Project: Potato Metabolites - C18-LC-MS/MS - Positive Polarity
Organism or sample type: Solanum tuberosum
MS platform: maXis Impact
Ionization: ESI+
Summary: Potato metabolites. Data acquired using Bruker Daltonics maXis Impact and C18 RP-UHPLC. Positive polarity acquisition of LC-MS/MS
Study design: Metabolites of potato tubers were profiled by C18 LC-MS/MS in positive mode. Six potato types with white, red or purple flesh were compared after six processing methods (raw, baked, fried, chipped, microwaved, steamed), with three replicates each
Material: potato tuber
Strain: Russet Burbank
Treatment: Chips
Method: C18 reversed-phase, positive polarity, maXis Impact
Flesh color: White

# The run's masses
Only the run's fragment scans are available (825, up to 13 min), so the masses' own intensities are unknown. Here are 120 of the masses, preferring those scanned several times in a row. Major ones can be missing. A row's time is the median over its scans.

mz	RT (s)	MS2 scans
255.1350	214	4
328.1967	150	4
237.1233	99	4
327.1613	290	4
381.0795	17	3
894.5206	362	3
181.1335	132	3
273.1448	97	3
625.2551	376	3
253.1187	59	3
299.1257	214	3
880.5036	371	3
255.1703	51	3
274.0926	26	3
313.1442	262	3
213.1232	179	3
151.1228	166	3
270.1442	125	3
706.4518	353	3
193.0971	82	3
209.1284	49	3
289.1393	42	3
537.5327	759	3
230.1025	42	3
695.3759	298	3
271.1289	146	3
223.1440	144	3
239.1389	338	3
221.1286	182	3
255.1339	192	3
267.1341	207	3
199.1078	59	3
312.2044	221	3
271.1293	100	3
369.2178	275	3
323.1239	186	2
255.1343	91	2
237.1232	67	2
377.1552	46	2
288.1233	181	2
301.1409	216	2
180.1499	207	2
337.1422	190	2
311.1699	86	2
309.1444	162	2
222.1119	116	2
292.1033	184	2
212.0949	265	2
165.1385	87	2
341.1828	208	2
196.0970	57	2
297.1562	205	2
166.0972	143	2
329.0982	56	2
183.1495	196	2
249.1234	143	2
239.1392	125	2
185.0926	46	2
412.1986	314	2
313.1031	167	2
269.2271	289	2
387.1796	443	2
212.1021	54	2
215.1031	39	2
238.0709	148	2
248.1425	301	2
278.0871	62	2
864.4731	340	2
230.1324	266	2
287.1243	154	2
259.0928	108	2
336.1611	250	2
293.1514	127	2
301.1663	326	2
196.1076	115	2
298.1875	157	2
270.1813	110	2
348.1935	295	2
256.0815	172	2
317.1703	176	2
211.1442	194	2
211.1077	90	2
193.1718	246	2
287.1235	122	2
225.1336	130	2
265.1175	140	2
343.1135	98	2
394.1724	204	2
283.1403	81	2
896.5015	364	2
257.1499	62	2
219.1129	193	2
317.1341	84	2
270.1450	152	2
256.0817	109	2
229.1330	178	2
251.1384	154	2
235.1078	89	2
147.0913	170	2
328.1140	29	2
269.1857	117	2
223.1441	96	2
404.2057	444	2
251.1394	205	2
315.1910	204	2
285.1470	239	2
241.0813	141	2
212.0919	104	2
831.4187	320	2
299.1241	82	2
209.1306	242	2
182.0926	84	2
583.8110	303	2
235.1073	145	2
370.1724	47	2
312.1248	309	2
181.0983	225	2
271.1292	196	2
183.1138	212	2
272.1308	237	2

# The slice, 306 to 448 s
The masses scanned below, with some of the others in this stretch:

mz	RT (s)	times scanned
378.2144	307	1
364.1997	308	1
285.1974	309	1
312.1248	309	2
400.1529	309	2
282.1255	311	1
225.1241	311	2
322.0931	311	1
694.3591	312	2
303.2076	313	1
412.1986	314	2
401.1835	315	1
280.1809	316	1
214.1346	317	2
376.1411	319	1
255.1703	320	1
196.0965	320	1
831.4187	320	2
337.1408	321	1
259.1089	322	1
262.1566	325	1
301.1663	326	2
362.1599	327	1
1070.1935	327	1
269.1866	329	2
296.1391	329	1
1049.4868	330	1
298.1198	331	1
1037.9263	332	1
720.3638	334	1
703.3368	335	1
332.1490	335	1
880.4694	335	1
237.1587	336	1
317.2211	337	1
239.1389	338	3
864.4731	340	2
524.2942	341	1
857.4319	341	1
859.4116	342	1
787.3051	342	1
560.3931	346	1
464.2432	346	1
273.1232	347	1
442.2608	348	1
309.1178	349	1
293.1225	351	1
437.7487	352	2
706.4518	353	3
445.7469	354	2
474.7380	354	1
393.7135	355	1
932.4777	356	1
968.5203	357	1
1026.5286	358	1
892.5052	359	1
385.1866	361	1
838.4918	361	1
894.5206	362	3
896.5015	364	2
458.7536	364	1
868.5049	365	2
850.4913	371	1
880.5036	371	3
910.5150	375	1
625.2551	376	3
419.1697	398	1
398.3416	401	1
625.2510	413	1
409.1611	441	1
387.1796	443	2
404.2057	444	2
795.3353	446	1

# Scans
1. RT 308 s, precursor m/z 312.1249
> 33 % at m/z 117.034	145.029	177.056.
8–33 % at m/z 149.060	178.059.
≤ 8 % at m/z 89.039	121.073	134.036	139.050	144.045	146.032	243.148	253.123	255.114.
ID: Ion formula C18H18NO4+; adduct and structure open.
Annotated peaks:
177.056: C13H7N+•
149.060: C9H9O2+
145.029: C9H5O2+
117.034: C8H5O+
89.039: C7H5+

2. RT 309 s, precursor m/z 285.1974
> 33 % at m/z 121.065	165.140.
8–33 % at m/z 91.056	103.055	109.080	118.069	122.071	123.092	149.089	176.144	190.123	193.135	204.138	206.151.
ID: Tentative composition C18H25N2O+. Another ion of the same compound would help confirm this.
Annotated peaks:
204.138: C13H18NO+ loss of C5H7N
190.123: C12H16NO+ loss of C6H9N
176.144: C12H18N+
123.092: C7H11N2+
121.065: C8H9O+
103.055: C8H7+

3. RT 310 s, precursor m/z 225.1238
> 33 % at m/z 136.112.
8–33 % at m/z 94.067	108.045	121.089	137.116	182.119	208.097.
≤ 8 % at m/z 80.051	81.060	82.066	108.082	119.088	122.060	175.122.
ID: Ion C11H17N2O3+, likely [M+H]+ of C11H16N2O3; structure open. Likely class: Carboxylic acids and derivatives.
Annotated peaks:
208.097: C11H14NO3+ loss of NH3
136.112: C9H14N+ loss of C2H3NO3
122.060: C7H8NO+
121.089: C8H11N+•
108.082: C7H10N+
108.045: C6H6NO+
82.066: C5H8N+

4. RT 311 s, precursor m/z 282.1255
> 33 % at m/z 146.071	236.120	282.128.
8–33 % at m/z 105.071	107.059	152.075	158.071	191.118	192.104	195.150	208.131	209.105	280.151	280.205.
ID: Losses from the precursor: CH2O2 to 236.120. Formula candidates: C13H17FN3O3+, score 0.27.

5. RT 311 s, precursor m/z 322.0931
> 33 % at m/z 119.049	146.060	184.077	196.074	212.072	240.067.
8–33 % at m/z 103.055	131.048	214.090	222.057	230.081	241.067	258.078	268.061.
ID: Losses from the precursor: 3 H2O to 268.061, CH2O2 + H2O to 258.078, C6H8O6 to 146.060. Small ions: 103.055 C8H7+.

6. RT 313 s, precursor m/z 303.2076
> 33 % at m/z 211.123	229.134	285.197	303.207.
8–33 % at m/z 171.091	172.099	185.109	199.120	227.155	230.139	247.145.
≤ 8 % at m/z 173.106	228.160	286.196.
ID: Ion C18H27N2O2+, likely [M+H]+ of C18H26N2O2; structure open.
Annotated peaks:
303.207: C18H27N2O2+ precursor
285.197: C18H25N2O+ loss of H2O
247.145: C14H19N2O2+ loss of C4H8
229.134: C14H17N2O+ loss of C4H10O
227.155: C15H19N2+ loss of C3H8O2
172.099: C11H12N2+•
171.091: C11H11N2+

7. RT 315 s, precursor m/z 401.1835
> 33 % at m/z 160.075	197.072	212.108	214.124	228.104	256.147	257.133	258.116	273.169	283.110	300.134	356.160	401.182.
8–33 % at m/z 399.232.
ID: Formula candidates: C18H30N2O6P+, score 0.11.

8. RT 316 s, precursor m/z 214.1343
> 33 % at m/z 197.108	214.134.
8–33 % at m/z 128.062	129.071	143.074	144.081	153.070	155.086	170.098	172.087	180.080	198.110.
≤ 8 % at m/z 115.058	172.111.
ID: Ion C13H16N3+, likely [M+H]+ of C13H15N3; structure open.
Annotated peaks:
197.108: C13H13N2+ loss of NH3
172.111: C12H14N+ loss of CH2N2
172.087: C10H10N3+ loss of C3H6
155.086: C12H11+ loss of CH5N3
153.070: C12H9+ loss of CH7N3
144.081: C10H10N+ loss of C3H6N2
129.071: C10H9+ loss of C3H7N3
128.062: C10H8+•

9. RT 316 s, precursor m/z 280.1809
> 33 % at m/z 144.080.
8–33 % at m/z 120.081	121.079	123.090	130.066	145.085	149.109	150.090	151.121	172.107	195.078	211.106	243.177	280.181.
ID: Ion C18H22N3+, likely [M+H]+ of C18H21N3; structure open.
Annotated peaks:
280.181: C18H22N3+ precursor
195.078: C12H9N3+•
144.080: C10H10N+
130.066: C9H8N+
123.090: C7H11N2+
120.081: C8H10N+

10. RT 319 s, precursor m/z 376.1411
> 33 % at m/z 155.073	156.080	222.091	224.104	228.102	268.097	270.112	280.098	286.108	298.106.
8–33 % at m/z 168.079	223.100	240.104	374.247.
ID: Formula candidates: C16H26NO7S+, score 0.10.

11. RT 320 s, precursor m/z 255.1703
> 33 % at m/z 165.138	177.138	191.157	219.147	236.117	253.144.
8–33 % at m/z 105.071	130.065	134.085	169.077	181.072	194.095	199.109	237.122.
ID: Small ions: 165.138 C10H17N2+, 105.071 C8H9+.

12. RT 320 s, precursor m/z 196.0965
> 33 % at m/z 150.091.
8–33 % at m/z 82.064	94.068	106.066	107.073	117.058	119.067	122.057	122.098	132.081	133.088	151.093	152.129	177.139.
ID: Ion C10H14NO3+, likely [M+H]+ of C10H13NO3; structure open.
Annotated peaks:
150.091: C9H12NO+ loss of CH2O2
132.081: C9H10N+ loss of CH2O2 + H2O
117.058: C8H7N+•
107.073: C7H9N+•
106.066: C7H8N+ loss of C3H6O3
82.064: C5H8N+

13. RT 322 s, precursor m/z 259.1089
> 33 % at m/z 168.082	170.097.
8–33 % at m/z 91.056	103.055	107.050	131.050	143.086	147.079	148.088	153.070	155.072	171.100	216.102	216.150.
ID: Ion C14H15N2O3+, likely [M+H]+ of C14H14N2O3; structure open.
Structure candidates for C14H14N2O3 [M+H]+, most likely first:
NC(=O)c1cccn1C(Cc1ccccc1)C(=O)O (in silico) 0.09
NC(=O)c1ccn(C(Cc2ccccc2)C(=O)O)c1 (in silico) 0.08
something else 0.83
Annotated peaks:
216.102: C13H14NO2+ loss of HNCO
170.097: C12H12N+ loss of C2H3NO3
168.082: C12H10N+ loss of C2H5NO3
153.070: C12H9+
148.088: C10H12O+•
143.086: C11H11+
131.050: C9H7O+
107.050: C7H7O+
103.055: C8H7+

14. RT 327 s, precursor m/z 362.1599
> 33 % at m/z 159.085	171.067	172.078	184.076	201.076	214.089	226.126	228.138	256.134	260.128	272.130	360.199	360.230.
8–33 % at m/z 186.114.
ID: Unassigned.

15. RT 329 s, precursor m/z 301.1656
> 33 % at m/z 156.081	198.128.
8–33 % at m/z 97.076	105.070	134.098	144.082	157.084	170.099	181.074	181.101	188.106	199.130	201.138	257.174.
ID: Losses from the precursor: CO2 to 257.174. Small ions: 156.081 C11H10N+, 134.098 C9H12N+, 105.070 C8H9+, 97.076 C5H9N2+.

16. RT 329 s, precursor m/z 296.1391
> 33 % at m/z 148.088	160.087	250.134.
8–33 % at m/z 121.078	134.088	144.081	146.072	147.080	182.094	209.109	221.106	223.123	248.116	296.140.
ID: Ion C17H18N3O2+, likely [M+H]+ of C17H17N3O2; structure open.
Annotated peaks:
296.140: C17H18N3O2+ precursor
250.134: C16H16N3+ loss of CH2O2
248.116: C16H14N3+ loss of CH4O2
223.123: C15H15N2+ loss of C2H3NO2
221.106: C15H13N2+ loss of C2H5NO2
160.087: C9H10N3+
146.072: C8H8N3+
144.081: C10H10N+

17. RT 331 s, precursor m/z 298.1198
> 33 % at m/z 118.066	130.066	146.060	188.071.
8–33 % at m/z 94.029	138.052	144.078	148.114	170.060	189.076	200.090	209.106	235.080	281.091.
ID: Small ions: 130.066 C9H8N+, 118.066 C8H8N+, 94.029 C5H4NO+. Formula candidates: C13H20N3O3S+, score 0.22.

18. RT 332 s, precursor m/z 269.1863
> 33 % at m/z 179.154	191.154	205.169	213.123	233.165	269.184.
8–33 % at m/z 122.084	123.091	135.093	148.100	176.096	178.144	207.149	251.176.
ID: Ion C14H25N2O3+, likely [M+H]+ of C14H24N2O3; structure open. Likely class: Diazines.
Annotated peaks:
269.184: C14H25N2O3+ precursor
251.176: C14H23N2O2+ loss of H2O
233.165: C14H21N2O+ loss of 2 H2O
213.123: C10H17N2O3+ loss of C4H8
207.149: C12H19N2O+ loss of C2H6O2
205.169: C13H21N2+ loss of CH2O2 + H2O
191.154: C12H19N2+ loss of C2H6O3
179.154: C11H19N2+ loss of C3H6O3
178.144: C8H20NO3+ loss of C6H5N
148.100: C9H12N2+•
123.091: C7H11N2+
122.084: C7H10N2+•

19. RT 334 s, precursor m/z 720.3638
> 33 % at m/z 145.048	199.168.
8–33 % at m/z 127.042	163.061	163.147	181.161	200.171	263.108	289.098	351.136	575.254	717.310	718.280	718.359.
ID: Ion C30H58NO18+, likely [M+NH4]+ of C30H54O18; structure open. This scan alone may not settle the call.
Annotated peaks:
575.254: C23H43O16+
351.136: C25H19O2+
263.108: C18H15O2+
199.168: C12H23O2+
163.147: C12H19+
145.048: C6H9O4+

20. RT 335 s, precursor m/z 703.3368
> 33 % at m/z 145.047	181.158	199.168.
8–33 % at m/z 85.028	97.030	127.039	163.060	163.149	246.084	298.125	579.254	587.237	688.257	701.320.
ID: Small ions: 163.149 C12H19+, 85.028 C4H5O2+.

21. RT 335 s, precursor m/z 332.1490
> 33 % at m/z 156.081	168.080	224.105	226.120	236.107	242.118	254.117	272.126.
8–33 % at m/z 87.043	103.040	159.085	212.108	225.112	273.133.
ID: Ion C18H22NO5+, likely [M+H]+ of C18H21NO5; structure open.
Annotated peaks:
272.126: C16H18NO3+ loss of C2H4O2
254.117: C16H16NO2+ loss of C2H6O3
242.118: C15H16NO2+ loss of C3H6O3
236.107: C16H14NO+
226.120: C12H18O4+•
225.112: C12H17O4+
224.105: C15H14NO+
212.108: C14H14NO+
168.080: C12H10N+
156.081: C11H10N+
103.040: C4H7O3+
87.043: C4H7O2+

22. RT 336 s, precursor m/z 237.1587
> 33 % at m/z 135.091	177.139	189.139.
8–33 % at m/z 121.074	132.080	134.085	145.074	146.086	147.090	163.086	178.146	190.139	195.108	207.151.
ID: Formula candidates: C13H21N2O2+, score 0.43.

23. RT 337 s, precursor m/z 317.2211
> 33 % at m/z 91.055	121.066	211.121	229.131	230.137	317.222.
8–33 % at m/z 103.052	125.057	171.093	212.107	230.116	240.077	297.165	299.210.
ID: Losses from the precursor: H2O to 299.210. Small ions: 121.066 C8H9O+, 91.055 C7H7+.

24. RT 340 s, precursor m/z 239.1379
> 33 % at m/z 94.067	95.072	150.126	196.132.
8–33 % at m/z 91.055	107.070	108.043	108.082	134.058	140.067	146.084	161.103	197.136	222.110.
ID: Tentative composition C12H19N2O3+. This scan alone may not settle the call.

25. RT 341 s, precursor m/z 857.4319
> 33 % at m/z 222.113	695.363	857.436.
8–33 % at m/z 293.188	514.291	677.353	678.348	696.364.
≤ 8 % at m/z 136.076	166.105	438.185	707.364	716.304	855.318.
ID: No annotation.

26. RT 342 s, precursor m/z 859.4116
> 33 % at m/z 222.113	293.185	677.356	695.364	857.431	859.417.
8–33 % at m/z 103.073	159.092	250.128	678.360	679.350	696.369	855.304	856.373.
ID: Losses from the precursor: C6H12O6 to 679.350.

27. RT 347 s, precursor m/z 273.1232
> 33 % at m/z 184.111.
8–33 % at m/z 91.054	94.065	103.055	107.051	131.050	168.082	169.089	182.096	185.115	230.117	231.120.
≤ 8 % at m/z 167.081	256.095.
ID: Ion C15H17N2O3+, likely [M+H]+ of C15H16N2O3; structure open.
Annotated peaks:
256.095: C15H14NO3+ loss of NH3
230.117: C14H16NO2+ loss of HNCO
184.111: C13H14N+ loss of C2H3NO3
182.096: C13H12N+ loss of C2H5NO3
169.089: C12H11N+•
167.081: C8H11N2O2+
131.050: C9H7O+
103.055: C8H7+
94.065: C6H8N+
91.054: C7H7+

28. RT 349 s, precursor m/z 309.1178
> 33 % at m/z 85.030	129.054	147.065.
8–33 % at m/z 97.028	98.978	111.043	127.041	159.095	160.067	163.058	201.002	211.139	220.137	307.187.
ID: Ion formula C12H21O9+; adduct and structure open. Some main peaks are unassigned, so the spectrum may be mixed.

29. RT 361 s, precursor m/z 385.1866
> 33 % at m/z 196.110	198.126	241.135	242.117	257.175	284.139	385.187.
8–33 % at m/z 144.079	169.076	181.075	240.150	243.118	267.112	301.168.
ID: Formula candidates: C20H25N4O4+, score 0.36.

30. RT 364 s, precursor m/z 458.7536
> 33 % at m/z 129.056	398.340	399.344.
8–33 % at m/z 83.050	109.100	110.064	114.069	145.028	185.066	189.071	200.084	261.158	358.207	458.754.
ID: Small ions: 83.050 C5H7O+.

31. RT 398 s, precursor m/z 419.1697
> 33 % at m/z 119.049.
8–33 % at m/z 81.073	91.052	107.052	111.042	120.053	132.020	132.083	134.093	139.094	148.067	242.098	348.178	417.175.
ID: Tentative composition C22H27O8+. This scan alone may not settle the call. Some main peaks are unassigned, so the spectrum may be mixed.

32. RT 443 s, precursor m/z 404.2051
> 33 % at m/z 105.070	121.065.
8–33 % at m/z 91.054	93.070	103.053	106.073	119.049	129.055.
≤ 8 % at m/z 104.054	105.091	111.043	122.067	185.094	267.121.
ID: Ion C22H30NO6+, likely [M+NH4]+ of C22H26O6; structure open.
Structure candidates for C22H26O6 [M+NH4]+, most likely first:
Cc1ccc(C2OC3COC(c4ccc(C)cc4)OC3C(C(O)CO)O2)cc1 0.46
Cc1ccc(C2OCC(C(O)C(O)C3COC(c4ccc(C)cc4)O3)O2)cc1 0.08
Cc1ccccc1C1OC2COC(c3ccccc3C)OC2C(C(O)CO)O1 0.05
Cc1ccc(C2OCC(C3OC(c4ccc(C)cc4)OC3C(O)CO)O2)cc1 0.05
something else 0.36
Annotated peaks:
267.121: C14H19O5+
129.055: C6H9O3+
121.065: C8H9O+
119.049: C8H7O+
111.043: C6H7O2+
105.091: C5H13O2+
105.070: C8H9+
93.070: C7H9+
91.054: C7H7+

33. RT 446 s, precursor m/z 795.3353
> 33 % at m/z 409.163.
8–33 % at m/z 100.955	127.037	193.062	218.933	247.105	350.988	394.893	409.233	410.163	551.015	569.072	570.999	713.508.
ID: Appears at about the same time as scan 32, and the two masses fit one molecule, C22H26O6, as [M+NH4]+ there and [2M+Na]+ here. So this ion is probably C44H52NaO12+.
Annotated peaks:
569.072: C28H18NaO12+
409.233: C24H34NaO4+
193.062: C12H10NaO+
127.037: C4H8NaO3+

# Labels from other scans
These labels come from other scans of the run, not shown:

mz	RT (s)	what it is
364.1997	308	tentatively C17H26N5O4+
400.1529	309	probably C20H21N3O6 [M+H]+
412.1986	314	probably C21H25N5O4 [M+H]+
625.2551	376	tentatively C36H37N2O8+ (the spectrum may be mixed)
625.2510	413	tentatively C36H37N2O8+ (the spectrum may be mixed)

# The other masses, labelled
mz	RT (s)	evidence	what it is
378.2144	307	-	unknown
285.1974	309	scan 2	tentatively C18H25N2O+
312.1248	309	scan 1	C18H18NO4+
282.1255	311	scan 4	unknown
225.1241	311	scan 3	probably C11H16N2O3 [M+H]+
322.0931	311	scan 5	unknown
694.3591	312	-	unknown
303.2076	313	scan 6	probably C18H26N2O2 [M+H]+
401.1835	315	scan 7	unknown
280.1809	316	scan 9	probably C18H21N3 [M+H]+
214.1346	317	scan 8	probably C13H15N3 [M+H]+
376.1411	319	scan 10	unknown
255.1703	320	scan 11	unknown
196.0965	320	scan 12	probably C10H13NO3 [M+H]+
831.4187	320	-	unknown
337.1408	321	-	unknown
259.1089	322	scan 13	probably C14H14N2O3 [M+H]+
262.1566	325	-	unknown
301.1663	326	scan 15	unknown
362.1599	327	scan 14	unknown
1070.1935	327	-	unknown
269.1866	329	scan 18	probably C14H24N2O3 [M+H]+
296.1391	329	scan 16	probably C17H17N3O2 [M+H]+
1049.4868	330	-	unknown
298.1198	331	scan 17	unknown
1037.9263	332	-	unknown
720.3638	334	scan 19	probably C30H54O18 [M+NH4]+
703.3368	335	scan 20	unknown
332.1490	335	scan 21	probably C18H21NO5 [M+H]+
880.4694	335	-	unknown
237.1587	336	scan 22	unknown
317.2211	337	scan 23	unknown
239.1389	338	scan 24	tentatively C12H19N2O3+
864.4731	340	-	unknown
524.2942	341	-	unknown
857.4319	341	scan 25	unknown
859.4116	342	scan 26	unknown
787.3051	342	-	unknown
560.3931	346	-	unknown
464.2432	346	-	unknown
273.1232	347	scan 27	probably C15H16N2O3 [M+H]+
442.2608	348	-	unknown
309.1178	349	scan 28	probably C12H21O9+ (the spectrum may be mixed)
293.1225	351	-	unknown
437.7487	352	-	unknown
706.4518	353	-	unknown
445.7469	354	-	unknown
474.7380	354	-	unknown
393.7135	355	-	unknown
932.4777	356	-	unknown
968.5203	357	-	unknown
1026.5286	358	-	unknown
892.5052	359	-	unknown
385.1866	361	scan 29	unknown
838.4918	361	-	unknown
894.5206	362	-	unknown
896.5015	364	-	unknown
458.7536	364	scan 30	unknown
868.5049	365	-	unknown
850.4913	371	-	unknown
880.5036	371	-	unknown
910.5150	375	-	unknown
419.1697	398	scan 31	tentatively C22H27O8+ (the spectrum may be mixed)
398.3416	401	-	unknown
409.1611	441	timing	probably [M+Na]+ of the molecule that gives 404.2057 (C22H26O6)
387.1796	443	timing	probably [M+H]+ of the molecule that gives 404.2057 (C22H26O6)
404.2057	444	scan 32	probably C22H26O6 [M+NH4]+
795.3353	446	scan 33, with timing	probably [2M+Na]+ of the molecule that gives 404.2057 (C22H26O6)

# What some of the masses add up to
- At 444 s, 4 masses probably come from one molecule, C22H26O6: 404.2057 [M+NH4]+, 387.1796 [M+H]+, 409.1611 [M+Na]+ and 795.3353 [2M+Na]+.